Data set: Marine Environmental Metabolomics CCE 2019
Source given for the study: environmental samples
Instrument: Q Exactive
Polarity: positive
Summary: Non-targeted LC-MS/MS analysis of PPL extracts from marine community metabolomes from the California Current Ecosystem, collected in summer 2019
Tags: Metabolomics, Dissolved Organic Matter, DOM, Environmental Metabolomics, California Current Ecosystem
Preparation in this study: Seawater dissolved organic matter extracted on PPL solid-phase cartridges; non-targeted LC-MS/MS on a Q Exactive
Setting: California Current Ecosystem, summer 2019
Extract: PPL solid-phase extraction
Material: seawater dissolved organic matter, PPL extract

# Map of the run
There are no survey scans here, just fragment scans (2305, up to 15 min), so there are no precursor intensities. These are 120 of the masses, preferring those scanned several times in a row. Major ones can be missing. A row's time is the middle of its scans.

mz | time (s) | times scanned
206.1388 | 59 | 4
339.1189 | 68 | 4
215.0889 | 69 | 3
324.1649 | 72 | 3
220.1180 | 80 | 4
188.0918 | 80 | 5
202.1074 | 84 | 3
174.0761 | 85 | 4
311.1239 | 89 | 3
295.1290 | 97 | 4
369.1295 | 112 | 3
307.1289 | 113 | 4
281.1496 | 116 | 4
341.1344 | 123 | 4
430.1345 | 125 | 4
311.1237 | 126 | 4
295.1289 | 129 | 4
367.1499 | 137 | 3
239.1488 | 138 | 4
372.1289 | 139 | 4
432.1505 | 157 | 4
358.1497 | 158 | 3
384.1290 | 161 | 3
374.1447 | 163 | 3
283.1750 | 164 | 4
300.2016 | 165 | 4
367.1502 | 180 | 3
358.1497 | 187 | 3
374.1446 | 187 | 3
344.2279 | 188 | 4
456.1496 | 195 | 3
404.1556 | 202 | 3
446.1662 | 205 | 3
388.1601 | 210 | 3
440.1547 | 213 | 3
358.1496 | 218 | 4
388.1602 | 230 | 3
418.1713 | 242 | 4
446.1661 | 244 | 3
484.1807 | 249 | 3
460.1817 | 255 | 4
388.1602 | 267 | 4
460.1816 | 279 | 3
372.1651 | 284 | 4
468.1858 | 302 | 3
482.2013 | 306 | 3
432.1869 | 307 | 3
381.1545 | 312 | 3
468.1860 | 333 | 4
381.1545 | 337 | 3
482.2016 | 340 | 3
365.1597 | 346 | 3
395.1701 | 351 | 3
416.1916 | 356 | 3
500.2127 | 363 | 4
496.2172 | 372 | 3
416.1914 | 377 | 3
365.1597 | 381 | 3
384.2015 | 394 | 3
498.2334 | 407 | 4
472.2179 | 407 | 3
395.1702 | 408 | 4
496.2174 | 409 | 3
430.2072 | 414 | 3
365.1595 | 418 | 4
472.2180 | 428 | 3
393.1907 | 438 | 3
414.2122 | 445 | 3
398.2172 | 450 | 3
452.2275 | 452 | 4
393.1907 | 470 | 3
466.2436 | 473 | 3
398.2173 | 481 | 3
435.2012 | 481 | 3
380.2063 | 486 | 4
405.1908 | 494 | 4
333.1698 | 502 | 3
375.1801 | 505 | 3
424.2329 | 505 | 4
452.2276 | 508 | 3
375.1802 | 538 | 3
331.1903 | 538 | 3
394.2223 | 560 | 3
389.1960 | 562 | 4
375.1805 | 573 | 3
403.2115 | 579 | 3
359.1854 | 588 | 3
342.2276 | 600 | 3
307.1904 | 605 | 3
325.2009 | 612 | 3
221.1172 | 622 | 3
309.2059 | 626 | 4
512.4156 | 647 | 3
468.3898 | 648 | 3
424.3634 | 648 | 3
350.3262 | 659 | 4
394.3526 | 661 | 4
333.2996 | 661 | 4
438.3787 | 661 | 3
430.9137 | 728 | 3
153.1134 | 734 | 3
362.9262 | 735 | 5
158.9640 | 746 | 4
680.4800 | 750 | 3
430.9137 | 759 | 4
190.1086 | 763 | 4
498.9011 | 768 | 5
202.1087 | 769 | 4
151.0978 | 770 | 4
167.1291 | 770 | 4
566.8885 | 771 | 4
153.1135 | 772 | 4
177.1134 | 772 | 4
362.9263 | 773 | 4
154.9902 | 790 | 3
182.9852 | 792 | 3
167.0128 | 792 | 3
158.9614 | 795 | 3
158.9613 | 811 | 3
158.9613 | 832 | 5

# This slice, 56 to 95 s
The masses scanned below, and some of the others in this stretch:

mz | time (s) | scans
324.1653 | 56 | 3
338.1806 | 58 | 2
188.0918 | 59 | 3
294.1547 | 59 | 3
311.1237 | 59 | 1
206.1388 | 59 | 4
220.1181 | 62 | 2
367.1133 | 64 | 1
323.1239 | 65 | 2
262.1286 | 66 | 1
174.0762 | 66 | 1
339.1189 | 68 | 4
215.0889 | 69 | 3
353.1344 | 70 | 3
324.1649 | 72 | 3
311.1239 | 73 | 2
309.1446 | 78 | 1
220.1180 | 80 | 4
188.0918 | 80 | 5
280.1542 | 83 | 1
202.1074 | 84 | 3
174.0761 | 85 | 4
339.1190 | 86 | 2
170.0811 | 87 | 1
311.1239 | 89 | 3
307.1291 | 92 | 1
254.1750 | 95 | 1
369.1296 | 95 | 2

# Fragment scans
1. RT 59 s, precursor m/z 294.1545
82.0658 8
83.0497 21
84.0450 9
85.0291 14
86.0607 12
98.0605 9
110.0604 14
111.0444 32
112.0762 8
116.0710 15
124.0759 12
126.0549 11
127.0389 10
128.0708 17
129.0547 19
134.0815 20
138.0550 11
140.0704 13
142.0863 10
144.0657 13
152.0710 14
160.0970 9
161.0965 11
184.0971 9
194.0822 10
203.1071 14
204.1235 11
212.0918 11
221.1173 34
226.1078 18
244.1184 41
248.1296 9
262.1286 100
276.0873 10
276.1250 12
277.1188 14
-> Likely formula C12H23NO7 ([M+H]+, ion C12H24NO7+). Estimated probability 0.75.
Annotated peaks: 82.0658 = C5H8N+; 83.0497 = C5H7O+; 84.0450 = C4H6NO+; 85.0291 = C4H5O2+; 86.0607 = C4H8NO+; 98.0605 = C5H8NO+ (C7H16O6 lost); 110.0604 = C6H8NO+; 111.0444 = C6H7O2+; 112.0762 = C6H10NO+ (C6H14O6 lost); 116.0710 = C5H10NO2+ (C7H14O5 lost); 124.0759 = C7H10NO+; 126.0549 = C6H8NO2+; 127.0389 = C6H7O3+; 128.0708 = C6H10NO2+ (C6H14O5 lost); 129.0547 = C6H9O3+ (C6H15NO4 lost); 134.0815 = C5H12NO3+ (C7H12O4 lost); 138.0550 = C7H8NO2+; 140.0704 = C7H10NO2+; 142.0863 = C7H12NO2+ (C5H12O5 lost); 144.0657 = C6H10NO3+ (C6H14O4 lost); 152.0710 = C8H10NO2+; 160.0970 = C7H14NO3+ (C5H10O4 lost); 161.0965 = C11H13O+; 184.0971 = C9H14NO3+; 194.0822 = C10H12NO3+; 204.1235 = C9H18NO4+ (C3H6O3 lost); 212.0918 = C10H14NO4+; 226.1078 = C11H16NO4+; 244.1184 = C11H18NO5+; 262.1286 = C11H20NO6+ (CH4O lost)

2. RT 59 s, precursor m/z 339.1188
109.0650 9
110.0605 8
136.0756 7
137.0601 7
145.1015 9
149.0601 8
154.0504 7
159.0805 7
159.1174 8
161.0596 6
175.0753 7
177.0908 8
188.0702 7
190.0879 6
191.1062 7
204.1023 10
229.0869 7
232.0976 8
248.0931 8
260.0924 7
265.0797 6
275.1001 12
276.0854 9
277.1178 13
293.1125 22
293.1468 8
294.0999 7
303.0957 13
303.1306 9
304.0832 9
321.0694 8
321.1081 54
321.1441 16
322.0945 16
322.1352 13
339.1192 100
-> Likely formula C15H18N2O7 ([M+H]+, ion C15H19N2O7+). Estimated probability 0.83.
Annotated peaks: 109.0650 = C7H9O+; 110.0605 = C6H8NO+; 136.0756 = C8H10NO+; 137.0601 = C8H9O2+; 145.1015 = C11H13+ (C4H6N2O7 lost); 149.0601 = C9H9O2+ (C6H10N2O5 lost); 154.0504 = C7H8NO3+ (C8H11NO4 lost); 159.0805 = C11H11O+ (C4H8N2O6 lost); 159.1174 = C12H15+ (C3H4N2O7 lost); 161.0596 = C10H9O2+ (C5H10N2O5 lost); 175.0753 = C11H11O2+ (C4H8N2O5 lost); 177.0908 = C11H13O2+ (C4H6N2O5 lost); 188.0702 = C11H10NO2+ (C4H9NO5 lost); 190.0879 = C11H12NO2+ (C4H7NO5 lost); 204.1023 = C12H14NO2+ (C3H5NO5 lost); 229.0869 = C14H13O3+ (CH6N2O4 lost); 232.0976 = C13H14NO3+ (C2H5NO4 lost); 248.0931 = C13H14NO4+ (C2H5NO3 lost); 260.0924 = C14H14NO4+ (CH5NO3 lost); 275.1001 = C11H17NO7+•; 304.0832 = C15H14NO6+ (H2O + NH3 lost); 321.1081 = C15H17N2O6+ (H2O lost); 339.1192 = C15H19N2O7+ precursor

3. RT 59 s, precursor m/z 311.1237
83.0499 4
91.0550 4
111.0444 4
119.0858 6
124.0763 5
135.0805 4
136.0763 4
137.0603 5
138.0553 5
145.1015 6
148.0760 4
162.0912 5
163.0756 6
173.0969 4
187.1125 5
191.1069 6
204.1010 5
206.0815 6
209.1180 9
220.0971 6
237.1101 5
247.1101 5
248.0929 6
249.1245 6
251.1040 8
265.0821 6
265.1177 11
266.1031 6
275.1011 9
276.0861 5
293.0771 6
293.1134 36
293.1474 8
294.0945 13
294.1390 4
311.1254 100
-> Likely formula C14H18N2O6 ([M+H]+, ion C14H19N2O6+). Estimated probability 0.83.
Annotated peaks: 83.0499 = C5H7O+; 91.0550 = C7H7+; 111.0444 = C6H7O2+; 119.0858 = C9H11+ (C5H8N2O6 lost); 124.0763 = C7H10NO+ (C7H9NO5 lost); 135.0805 = C9H11O+ (C5H8N2O5 lost); 136.0763 = C8H10NO+ (C6H9NO5 lost); 137.0603 = C8H9O2+ (C6H10N2O4 lost); 138.0553 = C7H8NO2+ (C7H11NO4 lost); 145.1015 = C11H13+ (C3H6N2O6 lost); 148.0760 = C9H10NO+ (C5H9NO5 lost); 162.0912 = C10H12NO+ (C4H7NO5 lost); 163.0756 = C10H11O2+ (C4H8N2O4 lost); 173.0969 = C12H13O+ (C2H6N2O5 lost); 187.1125 = C13H15O+ (CH4N2O5 lost); 191.1069 = C12H15O2+ (C2H4N2O4 lost); 206.0815 = C11H12NO3+ (C3H7NO3 lost); 209.1180 = C12H17O3+ (C2H2N2O3 lost); 220.0971 = C12H14NO3+ (C2H5NO3 lost); 248.0929 = C13H14NO4+ (CH5NO2 lost); 249.1245 = C13H17N2O3+ (CH2O3 lost); 251.1040 = C12H15N2O4+ (C2H4O2 lost); 265.0821 = C12H13N2O5+ (C2H6O lost); 266.1031 = C13H16NO5+ (CH3NO lost); 293.1134 = C14H17N2O5+ (H2O lost); 311.1254 = C14H19N2O6+ precursor

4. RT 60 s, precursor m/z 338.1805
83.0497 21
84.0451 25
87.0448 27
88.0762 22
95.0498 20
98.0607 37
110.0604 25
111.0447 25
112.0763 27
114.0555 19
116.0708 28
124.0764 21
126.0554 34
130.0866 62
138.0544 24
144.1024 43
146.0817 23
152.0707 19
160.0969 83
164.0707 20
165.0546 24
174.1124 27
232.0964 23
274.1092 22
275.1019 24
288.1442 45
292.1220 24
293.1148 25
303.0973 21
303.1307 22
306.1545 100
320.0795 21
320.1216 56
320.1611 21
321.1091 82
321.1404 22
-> Likely formula C14H27NO8 ([M+H]+, ion C14H28NO8+). Estimated probability 0.90. Likely class: Organooxygen compounds.
Annotated peaks: 83.0497 = C5H7O+; 84.0451 = C4H6NO+; 87.0448 = C4H7O2+; 88.0762 = C4H10NO+; 95.0498 = C6H7O+; 98.0607 = C5H8NO+; 110.0604 = C6H8NO+; 111.0447 = C6H7O2+; 112.0763 = C6H10NO+; 114.0555 = C5H8NO2+; 116.0708 = C5H10NO2+; 124.0764 = C7H10NO+; 126.0554 = C6H8NO2+; 130.0866 = C6H12NO2+; 138.0544 = C7H8NO2+; 144.1024 = C7H14NO2+ (C7H14O6 lost); 146.0817 = C6H12NO3+ (C8H16O5 lost); 152.0707 = C8H10NO2+; 160.0969 = C7H14NO3+ (C7H14O5 lost); 164.0707 = C9H10NO2+; 165.0546 = C9H9O3+; 174.1124 = C8H16NO3+ (C6H12O5 lost); 288.1442 = C13H22NO6+; 306.1545 = C13H24NO7+ (CH4O lost)

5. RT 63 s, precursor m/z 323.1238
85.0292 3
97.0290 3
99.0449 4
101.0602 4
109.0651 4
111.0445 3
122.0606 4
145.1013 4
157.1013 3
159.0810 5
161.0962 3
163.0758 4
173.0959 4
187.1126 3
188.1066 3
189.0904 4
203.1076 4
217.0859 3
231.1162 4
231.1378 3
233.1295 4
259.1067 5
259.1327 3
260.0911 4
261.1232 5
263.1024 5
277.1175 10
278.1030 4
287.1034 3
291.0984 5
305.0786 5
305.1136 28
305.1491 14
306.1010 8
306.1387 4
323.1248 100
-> Ion formula C15H19N2O6+; adduct and structure open. Estimated probability 0.99.
Annotated peaks: 85.0292 = C4H5O2+; 97.0290 = C5H5O2+; 99.0449 = C5H7O2+; 101.0602 = C5H9O2+; 109.0651 = C7H9O+; 111.0445 = C6H7O2+; 122.0606 = C7H8NO+; 145.1013 = C11H13+ (C4H6N2O6 lost); 157.1013 = C12H13+ (C3H6N2O6 lost); 159.0810 = C11H11O+ (C4H8N2O5 lost); 161.0962 = C11H13O+ (C4H6N2O5 lost); 163.0758 = C10H11O2+ (C5H8N2O4 lost); 173.0959 = C12H13O+ (C3H6N2O5 lost); 187.1126 = C13H15O+ (C2H4N2O5 lost); 188.1066 = C12H14NO+ (C3H5NO5 lost); 203.1076 = C13H15O2+ (C2H4N2O4 lost); 217.0859 = C13H13O3+ (C2H6N2O3 lost); 233.1295 = C13H17N2O2+ (C2H2O4 lost); 259.1067 = C11H17NO6+•; 278.1030 = C14H16NO5+ (CH3NO lost); 287.1034 = C15H15N2O4+ (2 H2O lost); 291.0984 = C14H15N2O5+ (CH4O lost); 305.1136 = C15H17N2O5+ (H2O lost); 323.1248 = C15H19N2O6+ precursor

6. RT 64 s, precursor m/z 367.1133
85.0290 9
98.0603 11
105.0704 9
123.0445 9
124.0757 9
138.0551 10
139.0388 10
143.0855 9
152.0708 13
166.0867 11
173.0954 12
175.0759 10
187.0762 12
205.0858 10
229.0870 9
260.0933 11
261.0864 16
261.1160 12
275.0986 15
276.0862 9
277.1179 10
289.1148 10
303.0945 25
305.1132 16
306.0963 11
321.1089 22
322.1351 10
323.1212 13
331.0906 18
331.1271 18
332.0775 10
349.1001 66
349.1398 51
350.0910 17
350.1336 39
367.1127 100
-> Tentative composition C16H19N2O8+. This scan alone may not settle the call.

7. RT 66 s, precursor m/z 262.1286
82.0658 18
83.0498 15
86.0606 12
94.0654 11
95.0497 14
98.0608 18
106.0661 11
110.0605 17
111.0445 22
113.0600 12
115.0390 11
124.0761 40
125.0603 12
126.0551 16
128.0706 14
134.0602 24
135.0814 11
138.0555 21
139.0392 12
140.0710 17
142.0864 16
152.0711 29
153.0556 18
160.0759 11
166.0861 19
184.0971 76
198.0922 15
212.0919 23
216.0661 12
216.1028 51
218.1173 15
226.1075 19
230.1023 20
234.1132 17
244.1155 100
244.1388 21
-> Ion formula C11H20NO6+; adduct and structure open. May be an in-source fragment. Estimated probability 1.00.
Annotated peaks: 82.0658 = C5H8N+ (C6H12O6 lost); 83.0498 = C5H7O+ (C6H13NO5 lost); 86.0606 = C4H8NO+ (C7H12O5 lost); 94.0654 = C6H8N+ (C5H12O6 lost); 95.0497 = C6H7O+ (C5H13NO5 lost); 98.0608 = C5H8NO+ (C6H12O5 lost); 106.0661 = C7H8N+; 110.0605 = C6H8NO+ (C5H12O5 lost); 111.0445 = C6H7O2+ (C5H13NO4 lost); 113.0600 = C6H9O2+ (C5H11NO4 lost); 115.0390 = C5H7O3+ (C6H13NO3 lost); 124.0761 = C7H10NO+ (C4H10O5 lost); 125.0603 = C7H9O2+ (C4H11NO4 lost); 126.0551 = C6H8NO2+ (C5H12O4 lost); 128.0706 = C6H10NO2+ (C5H10O4 lost); 134.0602 = C8H8NO+; 135.0814 = C9H11O+; 138.0555 = C7H8NO2+; 139.0392 = C7H7O3+; 140.0710 = C7H10NO2+ (C4H10O4 lost); 142.0864 = C7H12NO2+ (C4H8O4 lost); 152.0711 = C8H10NO2+; 153.0556 = C8H9O3+; 160.0759 = C10H10NO+; 166.0861 = C9H12NO2+; 184.0971 = C9H14NO3+ (C2H6O3 lost); 212.0919 = C10H14NO4+; 226.1075 = C11H16NO4+ (2 H2O lost); 230.1023 = C10H16NO5+ (CH4O lost)

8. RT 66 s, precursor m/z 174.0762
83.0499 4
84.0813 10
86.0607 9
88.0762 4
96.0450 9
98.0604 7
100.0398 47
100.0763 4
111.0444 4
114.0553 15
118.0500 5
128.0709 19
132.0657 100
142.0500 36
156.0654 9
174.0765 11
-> Likely formula C7H11NO4 ([M+H]+, ion C7H12NO4+). Estimated probability 0.91.
Annotated peaks: 84.0813 = C5H10N+ (C2H2O4 lost); 86.0607 = C4H8NO+ (C3H4O3 lost); 88.0762 = C4H10NO+ (C3H2O3 lost); 96.0450 = C5H6NO+ (C2H6O3 lost); 98.0604 = C5H8NO+ (C2H4O3 lost); 100.0398 = C4H6NO2+ (C3H6O2 lost); 114.0553 = C5H8NO2+ (C2H4O2 lost); 118.0500 = C4H8NO3+ (C3H4O lost); 128.0709 = C6H10NO2+ (CH2O2 lost); 132.0657 = C5H10NO3+ (C2H2O lost); 142.0500 = C6H8NO3+ (CH4O lost); 156.0654 = C7H10NO3+ (H2O lost); 174.0765 = C7H12NO4+ precursor

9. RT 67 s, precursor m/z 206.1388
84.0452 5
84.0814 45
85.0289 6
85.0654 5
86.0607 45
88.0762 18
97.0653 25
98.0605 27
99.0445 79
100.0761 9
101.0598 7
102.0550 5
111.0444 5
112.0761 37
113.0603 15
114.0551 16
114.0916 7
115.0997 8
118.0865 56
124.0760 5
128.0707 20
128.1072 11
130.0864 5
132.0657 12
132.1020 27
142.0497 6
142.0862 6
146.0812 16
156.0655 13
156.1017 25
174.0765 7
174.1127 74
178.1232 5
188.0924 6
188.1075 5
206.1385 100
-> Ion formula C9H20NO4+; adduct and structure open. Estimated probability 0.94.
Annotated peaks: 84.0452 = C4H6NO+; 84.0814 = C5H10N+ (C4H10O4 lost); 85.0289 = C4H5O2+; 85.0654 = C5H9O+ (C4H11NO3 lost); 86.0607 = C4H8NO+ (C5H12O3 lost); 88.0762 = C4H10NO+ (C5H10O3 lost); 97.0653 = C6H9O+; 98.0605 = C5H8NO+; 99.0445 = C5H7O2+; 100.0761 = C5H10NO+ (C4H10O3 lost); 101.0598 = C5H9O2+ (C4H11NO2 lost); 102.0550 = C4H8NO2+ (C5H12O2 lost); 111.0444 = C6H7O2+; 112.0761 = C6H10NO+; 113.0603 = C6H9O2+; 114.0916 = C6H12NO+ (C3H8O3 lost); 118.0865 = C5H12NO2+ (C4H8O2 lost); 124.0760 = C7H10NO+; 128.0707 = C6H10NO2+; 128.1072 = C7H14NO+ (C2H6O3 lost); 130.0864 = C6H12NO2+ (C3H8O2 lost); 132.0657 = C5H10NO3+ (C4H10O lost); 132.1020 = C6H14NO2+ (C3H6O2 lost); 142.0862 = C7H12NO2+; 146.0812 = C6H12NO3+ (C3H8O lost); 156.1017 = C8H14NO2+; 174.1127 = C8H16NO3+ (CH4O lost); 206.1385 = C9H20NO4+ precursor

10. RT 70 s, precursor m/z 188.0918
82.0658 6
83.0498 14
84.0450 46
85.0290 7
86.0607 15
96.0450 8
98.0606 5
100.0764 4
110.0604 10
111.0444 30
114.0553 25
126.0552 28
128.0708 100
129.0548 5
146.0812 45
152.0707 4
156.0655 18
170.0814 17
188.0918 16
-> Ion formula C8H14NO4+; adduct and structure open. May be an in-source fragment. Estimated probability 1.00.
Annotated peaks: 82.0658 = C5H8N+ (C3H6O4 lost); 83.0498 = C5H7O+ (C3H7NO3 lost); 84.0450 = C4H6NO+ (C4H8O3 lost); 85.0290 = C4H5O2+ (C4H9NO2 lost); 86.0607 = C4H8NO+ (C4H6O3 lost); 96.0450 = C5H6NO+ (C3H8O3 lost); 98.0606 = C5H8NO+ (C3H6O3 lost); 110.0604 = C6H8NO+ (C2H6O3 lost); 111.0444 = C6H7O2+ (C2H7NO2 lost); 114.0553 = C5H8NO2+ (C3H6O2 lost); 126.0552 = C6H8NO2+ (C2H6O2 lost); 128.0708 = C6H10NO2+ (C2H4O2 lost); 129.0548 = C6H9O3+ (C2H5NO lost); 146.0812 = C6H12NO3+ (C2H2O lost); 156.0655 = C7H10NO3+ (CH4O lost); 170.0814 = C8H12NO3+ (H2O lost); 188.0918 = C8H14NO4+ precursor

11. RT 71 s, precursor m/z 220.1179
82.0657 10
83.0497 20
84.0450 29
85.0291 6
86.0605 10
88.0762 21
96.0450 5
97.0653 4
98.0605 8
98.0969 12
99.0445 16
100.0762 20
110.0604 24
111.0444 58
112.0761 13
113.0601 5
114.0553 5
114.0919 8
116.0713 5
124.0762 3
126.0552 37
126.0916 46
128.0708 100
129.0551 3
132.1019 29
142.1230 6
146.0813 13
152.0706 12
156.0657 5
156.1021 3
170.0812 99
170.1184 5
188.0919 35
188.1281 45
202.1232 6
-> Ion formula C9H18NO5+; adduct and structure open. Estimated probability 1.00.
Annotated peaks: 82.0657 = C5H8N+ (C4H10O5 lost); 83.0497 = C5H7O+ (C4H11NO4 lost); 84.0450 = C4H6NO+ (C5H12O4 lost); 85.0291 = C4H5O2+ (C5H13NO3 lost); 86.0605 = C4H8NO+ (C5H10O4 lost); 88.0762 = C4H10NO+ (C5H8O4 lost); 96.0450 = C5H6NO+; 98.0605 = C5H8NO+ (C4H10O4 lost); 98.0969 = C6H12N+ (C3H6O5 lost); 99.0445 = C5H7O2+ (C4H11NO3 lost); 100.0762 = C5H10NO+ (C4H8O4 lost); 110.0604 = C6H8NO+; 111.0444 = C6H7O2+; 112.0761 = C6H10NO+ (C3H8O4 lost); 113.0601 = C6H9O2+ (C3H9NO3 lost); 114.0553 = C5H8NO2+ (C4H10O3 lost); 114.0919 = C6H12NO+ (C3H6O4 lost); 116.0713 = C5H10NO2+ (C4H8O3 lost); 126.0552 = C6H8NO2+; 126.0916 = C7H12NO+ (C2H6O4 lost); 128.0708 = C6H10NO2+ (C3H8O3 lost); 132.1019 = C6H14NO2+ (C3H4O3 lost); 142.1230 = C8H16NO+ (CH2O4 lost); 146.0813 = C6H12NO3+ (C3H6O2 lost); 152.0706 = C8H10NO2+; 156.0657 = C7H10NO3+; 170.0812 = C8H12NO3+; 188.0919 = C8H14NO4+ (CH4O lost)

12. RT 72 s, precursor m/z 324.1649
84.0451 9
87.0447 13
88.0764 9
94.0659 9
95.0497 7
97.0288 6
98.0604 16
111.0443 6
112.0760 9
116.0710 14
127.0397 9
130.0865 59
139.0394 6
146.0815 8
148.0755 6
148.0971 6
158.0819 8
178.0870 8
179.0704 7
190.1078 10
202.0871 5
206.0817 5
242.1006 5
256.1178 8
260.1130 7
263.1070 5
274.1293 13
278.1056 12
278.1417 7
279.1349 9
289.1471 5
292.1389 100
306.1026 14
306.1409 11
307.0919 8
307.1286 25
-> Likely formula C13H25NO8 ([M+H]+, ion C13H26NO8+). Estimated probability 0.94.
Annotated peaks: 84.0451 = C4H6NO+; 87.0447 = C4H7O2+; 88.0764 = C4H10NO+; 94.0659 = C6H8N+; 95.0497 = C6H7O+; 97.0288 = C5H5O2+; 98.0604 = C5H8NO+; 111.0443 = C6H7O2+; 112.0760 = C6H10NO+; 116.0710 = C5H10NO2+; 127.0397 = C6H7O3+; 130.0865 = C6H12NO2+ (C7H14O6 lost); 139.0394 = C7H7O3+; 146.0815 = C6H12NO3+ (C7H14O5 lost); 148.0755 = C9H10NO+; 148.0971 = C6H14NO3+ (C7H12O5 lost); 158.0819 = C7H12NO3+ (C6H14O5 lost); 178.0870 = C10H12NO2+; 179.0704 = C10H11O3+; 190.1078 = C8H16NO4+ (C5H10O4 lost); 206.0817 = C11H12NO3+; 260.1130 = C11H18NO6+; 274.1293 = C12H20NO6+; 292.1389 = C12H22NO7+ (CH4O lost)

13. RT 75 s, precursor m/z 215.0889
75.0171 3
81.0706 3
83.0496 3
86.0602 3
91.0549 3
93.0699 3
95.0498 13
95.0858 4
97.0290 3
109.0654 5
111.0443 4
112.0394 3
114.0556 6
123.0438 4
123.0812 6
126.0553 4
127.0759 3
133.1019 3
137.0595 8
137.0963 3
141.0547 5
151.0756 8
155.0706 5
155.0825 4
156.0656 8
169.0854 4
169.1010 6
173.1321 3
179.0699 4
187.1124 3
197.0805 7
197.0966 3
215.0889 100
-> Tentative composition C8H16NaO5+.

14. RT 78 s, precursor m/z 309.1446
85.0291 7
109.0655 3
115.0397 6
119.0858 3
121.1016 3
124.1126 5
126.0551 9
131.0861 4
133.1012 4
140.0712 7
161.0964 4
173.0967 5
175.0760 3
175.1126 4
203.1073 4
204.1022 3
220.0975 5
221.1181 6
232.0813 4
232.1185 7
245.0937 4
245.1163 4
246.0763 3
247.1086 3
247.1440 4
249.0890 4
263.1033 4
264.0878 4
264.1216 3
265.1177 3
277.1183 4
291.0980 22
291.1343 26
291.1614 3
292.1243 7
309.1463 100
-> Ion formula C15H21N2O5+; adduct and structure open. Estimated probability 0.97.
Annotated peaks: 85.0291 = C4H5O2+; 109.0655 = C7H9O+; 115.0397 = C5H7O3+ (C10H14N2O2 lost); 119.0858 = C9H11+ (C6H10N2O5 lost); 121.1016 = C9H13+ (C6H8N2O5 lost); 124.1126 = C8H14N+ (C7H7NO5 lost); 126.0551 = C6H8NO2+ (C9H13NO3 lost); 131.0861 = C10H11+ (C5H10N2O5 lost); 133.1012 = C10H13+ (C5H8N2O5 lost); 140.0712 = C7H10NO2+ (C8H11NO3 lost); 161.0964 = C11H13O+ (C4H8N2O4 lost); 173.0967 = C12H13O+ (C3H8N2O4 lost); 175.0760 = C11H11O2+ (C4H10N2O3 lost); 175.1126 = C12H15O+ (C3H6N2O4 lost); 203.1073 = C13H15O2+ (C2H6N2O3 lost); 204.1022 = C12H14NO2+ (C3H7NO3 lost); 220.0975 = C12H14NO3+ (C3H7NO2 lost); 221.1181 = C13H17O3+ (C2H4N2O2 lost); 232.1185 = C10H18NO5+ (C5H3N lost); 245.0937 = C13H13N2O3+; 246.0763 = C13H12NO4+; 247.1086 = C13H15N2O3+ (C2H6O2 lost); 247.1440 = C14H19N2O2+ (CH2O3 lost); 263.1033 = C13H15N2O4+ (C2H6O lost); 264.0878 = C13H14NO5+ (C2H7N lost); 277.1183 = C14H17N2O4+ (CH4O lost); 291.1343 = C15H19N2O4+ (H2O lost); 309.1463 = C15H21N2O5+ precursor

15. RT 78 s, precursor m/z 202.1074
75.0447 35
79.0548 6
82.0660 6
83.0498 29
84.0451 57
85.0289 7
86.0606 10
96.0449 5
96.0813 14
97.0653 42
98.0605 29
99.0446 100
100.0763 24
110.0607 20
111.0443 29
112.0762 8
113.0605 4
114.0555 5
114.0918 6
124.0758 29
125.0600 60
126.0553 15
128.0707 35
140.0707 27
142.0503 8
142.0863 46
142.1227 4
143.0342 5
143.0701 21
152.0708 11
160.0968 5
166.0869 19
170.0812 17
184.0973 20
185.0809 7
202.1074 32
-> Ion formula C9H16NO4+; adduct and structure open. Estimated probability 1.00.
Annotated peaks: 75.0447 = C3H7O2+ (C6H9NO2 lost); 79.0548 = C6H7+ (C3H9NO4 lost); 82.0660 = C5H8N+ (C4H8O4 lost); 83.0498 = C5H7O+ (C4H9NO3 lost); 84.0451 = C4H6NO+ (C5H10O3 lost); 85.0289 = C4H5O2+ (C5H11NO2 lost); 86.0606 = C4H8NO+ (C5H8O3 lost); 96.0449 = C5H6NO+ (C4H10O3 lost); 96.0813 = C6H10N+ (C3H6O4 lost); 97.0653 = C6H9O+ (C3H7NO3 lost); 98.0605 = C5H8NO+ (C4H8O3 lost); 99.0446 = C5H7O2+ (C4H9NO2 lost); 100.0763 = C5H10NO+ (C4H6O3 lost); 110.0607 = C6H8NO+ (C3H8O3 lost); 111.0443 = C6H7O2+ (C3H9NO2 lost); 112.0762 = C6H10NO+ (C3H6O3 lost); 113.0605 = C6H9O2+ (C3H7NO2 lost); 114.0555 = C5H8NO2+ (C4H8O2 lost); 114.0918 = C6H12NO+ (C3H4O3 lost); 124.0758 = C7H10NO+ (C2H6O3 lost); 125.0600 = C7H9O2+ (C2H7NO2 lost); 126.0553 = C6H8NO2+ (C3H8O2 lost); 128.0707 = C6H10NO2+ (C3H6O2 lost); 140.0707 = C7H10NO2+ (C2H6O2 lost); 142.0503 = C6H8NO3+ (C3H8O lost); 142.0863 = C7H12NO2+ (C2H4O2 lost); 143.0342 = C6H7O4+ (C3H9N lost); 143.0701 = C7H11O3+ (C2H5NO lost); 152.0708 = C8H10NO2+; 160.0968 = C7H14NO3+ (C2H2O lost); 166.0869 = C9H12NO2+ (2 H2O lost); 170.0812 = C8H12NO3+ (CH4O lost); 184.0973 = C9H14NO3+ (H2O lost); 185.0809 = C9H13O4+ (NH3 lost); 202.1074 = C9H16NO4+ precursor

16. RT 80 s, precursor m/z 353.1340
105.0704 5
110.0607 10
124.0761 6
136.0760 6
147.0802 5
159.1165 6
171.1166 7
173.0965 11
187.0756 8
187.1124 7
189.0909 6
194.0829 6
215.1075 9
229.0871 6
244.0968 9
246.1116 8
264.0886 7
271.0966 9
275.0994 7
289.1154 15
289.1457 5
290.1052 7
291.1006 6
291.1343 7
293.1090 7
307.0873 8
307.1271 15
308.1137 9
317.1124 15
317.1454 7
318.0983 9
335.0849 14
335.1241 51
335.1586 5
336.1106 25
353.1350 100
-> Tentative composition C16H21N2O7+. Estimated probability 0.60.
Annotated peaks: 105.0704 = C8H9+; 110.0607 = C6H8NO+; 124.0761 = C7H10NO+; 136.0760 = C8H10NO+; 147.0802 = C10H11O+; 159.1165 = C12H15+ (C4H6N2O7 lost); 171.1166 = C13H15+ (C3H6N2O7 lost); 173.0965 = C12H13O+ (C4H8N2O6 lost); 187.0756 = C12H11O2+ (C4H10N2O5 lost); 187.1124 = C13H15O+ (C3H6N2O6 lost); 189.0909 = C12H13O2+ (C4H8N2O5 lost); 215.1075 = C14H15O2+ (C2H6N2O5 lost); 229.0871 = C14H13O3+ (C2H8N2O4 lost); 244.0968 = C14H14NO3+ (C2H7NO4 lost); 291.1343 = C15H19N2O4+ (CH2O3 lost); 308.1137 = C15H18NO6+ (CH3NO lost); 318.0983 = C16H16NO6+ (H2O + NH3 lost); 335.1241 = C16H19N2O6+ (H2O lost); 353.1350 = C16H21N2O7+ precursor

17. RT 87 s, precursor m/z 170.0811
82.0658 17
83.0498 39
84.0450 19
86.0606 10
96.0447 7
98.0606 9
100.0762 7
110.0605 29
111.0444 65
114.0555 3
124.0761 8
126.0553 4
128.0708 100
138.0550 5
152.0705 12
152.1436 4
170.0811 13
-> Ion formula C8H12NO3+; adduct and structure open. May be an in-source fragment. Estimated probability 1.00.
Annotated peaks: 82.0658 = C5H8N+ (C3H4O3 lost); 83.0498 = C5H7O+ (C3H5NO2 lost); 84.0450 = C4H6NO+ (C4H6O2 lost); 86.0606 = C4H8NO+ (C4H4O2 lost); 96.0447 = C5H6NO+ (C3H6O2 lost); 98.0606 = C5H8NO+ (C3H4O2 lost); 100.0762 = C5H10NO+ (C3H2O2 lost); 110.0605 = C6H8NO+ (C2H4O2 lost); 111.0444 = C6H7O2+ (C2H5NO lost); 124.0761 = C7H10NO+ (CH2O2 lost); 126.0553 = C6H8NO2+ (C2H4O lost); 128.0708 = C6H10NO2+ (C2H2O lost); 138.0550 = C7H8NO2+ (CH4O lost); 152.0705 = C8H10NO2+ (H2O lost); 170.0811 = C8H12NO3+ precursor

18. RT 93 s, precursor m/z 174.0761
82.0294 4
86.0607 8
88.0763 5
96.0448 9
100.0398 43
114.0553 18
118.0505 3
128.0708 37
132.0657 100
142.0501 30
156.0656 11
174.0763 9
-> Likely formula C7H11NO4 ([M+H]+, ion C7H12NO4+). Estimated probability 0.99.
Annotated peaks: 82.0294 = C4H4NO+ (C3H8O3 lost); 86.0607 = C4H8NO+ (C3H4O3 lost); 88.0763 = C4H10NO+ (C3H2O3 lost); 96.0448 = C5H6NO+ (C2H6O3 lost); 100.0398 = C4H6NO2+ (C3H6O2 lost); 114.0553 = C5H8NO2+ (C2H4O2 lost); 128.0708 = C6H10NO2+ (CH2O2 lost); 132.0657 = C5H10NO3+ (C2H2O lost); 142.0501 = C6H8NO3+ (CH4O lost); 156.0656 = C7H10NO3+ (H2O lost); 174.0763 = C7H12NO4+ precursor

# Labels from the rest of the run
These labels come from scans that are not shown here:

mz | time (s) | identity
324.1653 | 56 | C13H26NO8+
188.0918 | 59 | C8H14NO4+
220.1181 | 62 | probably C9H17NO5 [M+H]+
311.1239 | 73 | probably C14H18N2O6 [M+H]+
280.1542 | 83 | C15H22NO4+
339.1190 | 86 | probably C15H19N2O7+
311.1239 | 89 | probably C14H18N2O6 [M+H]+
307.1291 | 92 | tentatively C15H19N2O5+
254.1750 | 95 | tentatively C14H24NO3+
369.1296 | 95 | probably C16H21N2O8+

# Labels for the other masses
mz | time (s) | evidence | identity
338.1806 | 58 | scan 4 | probably C14H27NO8 [M+H]+
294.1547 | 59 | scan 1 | probably C12H23NO7 [M+H]+
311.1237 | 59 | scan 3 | probably C14H18N2O6 [M+H]+
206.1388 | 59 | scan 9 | C9H20NO4+
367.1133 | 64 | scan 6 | tentatively C16H19N2O8+
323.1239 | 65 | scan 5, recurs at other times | C15H19N2O6+ (perhaps background, or a peak's tail)
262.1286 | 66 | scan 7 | C11H20NO6+
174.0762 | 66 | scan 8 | probably C7H11NO4 [M+H]+
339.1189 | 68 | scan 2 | probably C15H18N2O7 [M+H]+
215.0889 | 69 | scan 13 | tentatively C8H16NaO5+
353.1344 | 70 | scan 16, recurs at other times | tentatively C16H21N2O7+ (perhaps background, or a peak's tail)
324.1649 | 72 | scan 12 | probably C13H25NO8 [M+H]+
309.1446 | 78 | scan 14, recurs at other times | C15H21N2O5+ (perhaps background, or a peak's tail)
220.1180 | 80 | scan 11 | C9H18NO5+
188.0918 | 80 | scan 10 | C8H14NO4+
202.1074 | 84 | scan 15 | C9H16NO4+
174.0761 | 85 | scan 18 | probably C7H11NO4 [M+H]+
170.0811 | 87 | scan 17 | C8H12NO3+